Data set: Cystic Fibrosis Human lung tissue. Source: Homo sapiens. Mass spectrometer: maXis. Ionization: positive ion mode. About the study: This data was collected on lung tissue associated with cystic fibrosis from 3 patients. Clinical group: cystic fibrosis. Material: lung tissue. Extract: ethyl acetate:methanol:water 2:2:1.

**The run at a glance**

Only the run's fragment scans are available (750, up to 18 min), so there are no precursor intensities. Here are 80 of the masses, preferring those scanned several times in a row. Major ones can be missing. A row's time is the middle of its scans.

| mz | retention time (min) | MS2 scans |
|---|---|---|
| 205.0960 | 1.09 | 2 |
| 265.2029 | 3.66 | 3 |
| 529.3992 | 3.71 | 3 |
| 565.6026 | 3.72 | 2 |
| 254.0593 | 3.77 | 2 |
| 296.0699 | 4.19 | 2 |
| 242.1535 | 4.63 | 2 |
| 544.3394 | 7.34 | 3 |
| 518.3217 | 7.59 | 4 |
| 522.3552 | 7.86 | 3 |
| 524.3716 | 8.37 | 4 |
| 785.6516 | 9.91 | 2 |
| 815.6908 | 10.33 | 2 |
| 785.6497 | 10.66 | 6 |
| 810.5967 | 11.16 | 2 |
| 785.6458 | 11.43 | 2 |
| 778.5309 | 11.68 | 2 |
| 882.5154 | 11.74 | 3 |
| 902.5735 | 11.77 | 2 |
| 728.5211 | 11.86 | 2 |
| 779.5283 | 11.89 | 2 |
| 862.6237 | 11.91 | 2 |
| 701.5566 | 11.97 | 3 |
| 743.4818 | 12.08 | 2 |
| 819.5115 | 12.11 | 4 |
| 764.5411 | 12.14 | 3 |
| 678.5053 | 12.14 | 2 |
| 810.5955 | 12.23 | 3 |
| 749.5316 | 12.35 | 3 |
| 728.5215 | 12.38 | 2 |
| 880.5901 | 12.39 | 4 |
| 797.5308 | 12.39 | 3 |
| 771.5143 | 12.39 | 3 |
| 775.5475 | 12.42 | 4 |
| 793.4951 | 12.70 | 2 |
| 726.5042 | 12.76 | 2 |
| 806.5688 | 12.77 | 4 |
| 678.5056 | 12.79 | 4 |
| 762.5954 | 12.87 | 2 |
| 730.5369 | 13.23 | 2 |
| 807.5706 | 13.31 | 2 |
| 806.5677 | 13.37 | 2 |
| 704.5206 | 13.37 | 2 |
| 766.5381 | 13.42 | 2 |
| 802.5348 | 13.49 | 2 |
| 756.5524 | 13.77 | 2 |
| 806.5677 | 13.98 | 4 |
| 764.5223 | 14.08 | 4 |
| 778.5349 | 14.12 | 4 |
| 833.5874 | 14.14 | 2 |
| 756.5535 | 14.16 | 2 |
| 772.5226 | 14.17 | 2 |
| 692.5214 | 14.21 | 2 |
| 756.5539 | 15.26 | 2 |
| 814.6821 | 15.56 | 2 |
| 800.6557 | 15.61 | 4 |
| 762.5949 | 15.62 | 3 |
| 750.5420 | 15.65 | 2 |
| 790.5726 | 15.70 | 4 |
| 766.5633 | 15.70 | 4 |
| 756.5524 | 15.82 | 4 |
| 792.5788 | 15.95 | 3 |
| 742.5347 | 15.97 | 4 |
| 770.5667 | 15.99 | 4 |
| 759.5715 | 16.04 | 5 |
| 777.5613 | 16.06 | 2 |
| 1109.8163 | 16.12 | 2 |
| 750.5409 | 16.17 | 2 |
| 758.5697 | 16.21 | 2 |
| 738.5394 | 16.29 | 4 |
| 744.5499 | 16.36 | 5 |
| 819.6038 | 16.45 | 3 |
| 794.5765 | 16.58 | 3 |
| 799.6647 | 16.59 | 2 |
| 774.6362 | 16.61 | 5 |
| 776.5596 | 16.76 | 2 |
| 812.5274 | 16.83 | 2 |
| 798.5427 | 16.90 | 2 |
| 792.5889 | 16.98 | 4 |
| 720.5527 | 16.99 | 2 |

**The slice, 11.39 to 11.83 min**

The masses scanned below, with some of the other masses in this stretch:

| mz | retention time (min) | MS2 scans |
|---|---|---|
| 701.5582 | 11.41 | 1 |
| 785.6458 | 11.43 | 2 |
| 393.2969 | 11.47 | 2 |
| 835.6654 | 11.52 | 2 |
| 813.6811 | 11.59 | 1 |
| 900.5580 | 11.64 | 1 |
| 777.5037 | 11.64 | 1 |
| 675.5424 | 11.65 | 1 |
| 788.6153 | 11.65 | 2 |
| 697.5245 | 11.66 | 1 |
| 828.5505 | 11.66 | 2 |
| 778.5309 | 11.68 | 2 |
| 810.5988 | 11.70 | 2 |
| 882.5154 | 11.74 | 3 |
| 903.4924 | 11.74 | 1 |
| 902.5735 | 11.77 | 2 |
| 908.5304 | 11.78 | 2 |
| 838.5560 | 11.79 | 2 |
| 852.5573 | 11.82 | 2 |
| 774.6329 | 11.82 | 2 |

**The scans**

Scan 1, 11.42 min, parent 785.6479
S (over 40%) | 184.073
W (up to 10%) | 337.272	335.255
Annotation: Lipid SM 40:2;O2 (C45H89N2O6P, [M+H]+); chains and positions are not fixed. (p = 0.96)

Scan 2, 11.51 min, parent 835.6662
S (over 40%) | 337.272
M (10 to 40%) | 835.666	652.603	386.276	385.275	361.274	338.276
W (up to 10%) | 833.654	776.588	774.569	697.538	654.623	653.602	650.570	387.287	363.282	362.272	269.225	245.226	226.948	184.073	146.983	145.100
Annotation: Ion C47H93N2NaO6P+, likely [M+Na]+ of C47H93N2O6P; structure open. (p = 0.89). Class: Sphingolipids. This scan alone may not settle the call.
Assigned peaks:
- 245.226 = C18H29+
- 776.588 = C44H84NNaO6P+
- 835.666 = C47H93N2NaO6P+ precursor

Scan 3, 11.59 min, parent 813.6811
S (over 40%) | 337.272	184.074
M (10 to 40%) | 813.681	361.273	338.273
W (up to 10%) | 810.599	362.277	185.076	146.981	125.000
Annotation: Likely the lipid SM 42:2;O2 (C47H93N2O6P, [M+H]+). (p = 0.76).
Assigned peaks:
- 361.273 = C23H37O3+
- 813.681 = C47H94N2O6P+ precursor

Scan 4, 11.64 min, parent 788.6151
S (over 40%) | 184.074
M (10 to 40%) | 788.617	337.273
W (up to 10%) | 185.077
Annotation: phosphatidylcholine; PC 36:1; C44H86NO8P; [M+H]+.
Assigned peaks:
- 337.273 = C21H37O3+
- 788.617 = C44H87NO8P+ precursor

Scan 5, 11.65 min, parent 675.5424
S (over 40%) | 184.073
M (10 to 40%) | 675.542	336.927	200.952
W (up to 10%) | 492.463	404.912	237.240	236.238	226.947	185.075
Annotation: SM 32:1;O2, C37H75N2O6P, [M+H]+; sphingomyelin by its class-specific fragments.
Assigned peaks:
- 236.238 = C16H30N+
- 675.542 = C37H76N2O6P+ precursor

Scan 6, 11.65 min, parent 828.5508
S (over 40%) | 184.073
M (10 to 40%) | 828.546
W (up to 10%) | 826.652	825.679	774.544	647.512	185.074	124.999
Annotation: phosphatidylcholine; PC 40:9; C48H78NO8P; [M+H]+.
Assigned peaks:
- 774.544 = C45H77NO7P+
- 828.546 = C48H79NO8P+ precursor

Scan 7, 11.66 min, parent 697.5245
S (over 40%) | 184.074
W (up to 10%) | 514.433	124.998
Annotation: Comes out with scan 5, and the two masses fit one molecule, C37H75N2O6P, as [M+H]+ there and [M+Na]+ here. Going by this scan only: Ion C39H74N2O6P+, likely [M+H]+ of C39H73N2O6P; structure open. (p = 0.82)

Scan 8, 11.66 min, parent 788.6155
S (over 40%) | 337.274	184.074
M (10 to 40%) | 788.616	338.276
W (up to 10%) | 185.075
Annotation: phosphatidylcholine; PC 36:1; C44H86NO8P; [M+H]+.
Assigned peaks:
- 337.274 = C21H37O3+
- 788.616 = C44H87NO8P+ precursor

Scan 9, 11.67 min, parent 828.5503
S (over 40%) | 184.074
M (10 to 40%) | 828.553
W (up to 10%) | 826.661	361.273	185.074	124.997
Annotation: [M+H]+ of PC 40:9, C48H78NO8P (rule-based lipid annotation).
Assigned peaks:
- 361.273 = C23H37O3+
- 828.553 = C48H79NO8P+ precursor

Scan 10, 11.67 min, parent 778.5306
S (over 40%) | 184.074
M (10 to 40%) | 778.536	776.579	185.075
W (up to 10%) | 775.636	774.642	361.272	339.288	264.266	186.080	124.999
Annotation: Ion formula probably C42H78NNaO8P+. Another ion of the same compound would help confirm this. (p = 0.70).
Assigned peaks:
- 264.266 = C16H35NNa+
- 778.536 = C42H78NNaO8P+ precursor

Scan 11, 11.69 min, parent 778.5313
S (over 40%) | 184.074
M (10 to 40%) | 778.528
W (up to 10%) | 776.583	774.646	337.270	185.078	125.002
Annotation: Ion C44H77NO8P+, likely [M+H]+ of C44H76NO8P; structure open. This scan alone may not settle the call. (p = 0.71)

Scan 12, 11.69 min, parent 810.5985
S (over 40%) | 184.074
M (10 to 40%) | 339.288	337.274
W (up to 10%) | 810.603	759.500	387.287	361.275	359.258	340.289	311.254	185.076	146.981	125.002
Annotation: The ion is C44H86NNaO8P+. (p = 0.95). Class: Glycerophospholipids. Another ion of the same compound would help confirm this.
Assigned peaks:
- 311.254 = C17H36NaO3+
- 337.274 = C21H37O3+
- 361.275 = C23H37O3+
- 810.603 = C44H86NNaO8P+ precursor

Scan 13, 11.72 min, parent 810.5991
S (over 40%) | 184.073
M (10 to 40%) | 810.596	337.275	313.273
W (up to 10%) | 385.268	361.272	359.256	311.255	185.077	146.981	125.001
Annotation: The ion is C44H86NNaO8P+. (p = 0.95). Class: Glycerophospholipids. Another ion of the same compound would help confirm this.
Assigned peaks:
- 311.255 = C17H36NaO3+
- 313.273 = C19H37O3+
- 337.275 = C21H37O3+
- 810.596 = C44H86NNaO8P+ precursor

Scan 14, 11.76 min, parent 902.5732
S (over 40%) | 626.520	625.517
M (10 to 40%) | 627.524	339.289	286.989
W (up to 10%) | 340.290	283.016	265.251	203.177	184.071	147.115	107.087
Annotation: Level 3: PI 38:5 | C47H81O13P | [M+NH4]+.
Assigned peaks:
- 265.251 = C18H33O+
- 283.016 = C15H8O4P+
- 339.289 = C21H39O3+

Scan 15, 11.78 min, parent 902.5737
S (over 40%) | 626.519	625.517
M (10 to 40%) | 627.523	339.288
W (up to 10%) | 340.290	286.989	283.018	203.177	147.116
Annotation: Fragments are those of a phosphatidylinositol. Mass fits PI 38:5, C47H81O13P, as [M+NH4]+.
Assigned peaks:
- 147.116 = C11H15+
- 339.288 = C21H39O3+

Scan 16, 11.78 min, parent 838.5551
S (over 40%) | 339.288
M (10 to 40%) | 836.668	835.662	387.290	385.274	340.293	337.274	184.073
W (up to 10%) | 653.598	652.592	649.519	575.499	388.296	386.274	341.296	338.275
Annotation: Ion C46H81NO10P+, likely [M+NH4]+ of C46H77O10P; structure open. (p = 0.91). Class: Glycerophospholipids.
Assigned peaks:
- 337.274 = C21H37O3+
- 339.288 = C21H39O3+
- 387.290 = C25H39O3+

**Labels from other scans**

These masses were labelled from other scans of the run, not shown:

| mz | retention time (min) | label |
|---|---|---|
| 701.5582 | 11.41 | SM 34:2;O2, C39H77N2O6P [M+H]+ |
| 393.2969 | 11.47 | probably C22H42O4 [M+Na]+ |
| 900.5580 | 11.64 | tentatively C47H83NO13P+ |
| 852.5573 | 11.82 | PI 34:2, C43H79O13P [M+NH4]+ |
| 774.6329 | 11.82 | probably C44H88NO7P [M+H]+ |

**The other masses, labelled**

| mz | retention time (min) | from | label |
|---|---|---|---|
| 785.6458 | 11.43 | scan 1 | SM 40:2;O2, C45H89N2O6P [M+H]+ |
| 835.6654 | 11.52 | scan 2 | probably C47H93N2O6P [M+Na]+ |
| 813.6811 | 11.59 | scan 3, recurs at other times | likely SM 42:2;O2, C47H93N2O6P [M+H]+ (perhaps background, or a peak's tail) |
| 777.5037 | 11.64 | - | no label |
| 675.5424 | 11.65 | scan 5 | SM 32:1;O2, C37H75N2O6P [M+H]+ |
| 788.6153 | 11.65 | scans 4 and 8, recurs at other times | PC 36:1, C44H86NO8P [M+H]+ (perhaps background, or a peak's tail) |
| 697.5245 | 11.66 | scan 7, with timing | probably C39H73N2O6P [M+H]+, though it may just be [M+Na]+ of the molecule that gives 675.5424 (SM 32:1;O2) |
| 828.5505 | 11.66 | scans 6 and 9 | PC 40:9, C48H78NO8P [M+H]+ |
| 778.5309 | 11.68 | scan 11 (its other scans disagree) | probably C44H76NO8P [M+H]+ |
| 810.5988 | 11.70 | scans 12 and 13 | probably C44H86NNaO8P+ |
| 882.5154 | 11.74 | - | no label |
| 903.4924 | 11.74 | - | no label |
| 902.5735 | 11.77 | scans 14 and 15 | PI 38:5, C47H81O13P [M+NH4]+ |
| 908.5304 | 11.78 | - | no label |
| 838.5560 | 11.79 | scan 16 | probably C46H77O10P [M+NH4]+ |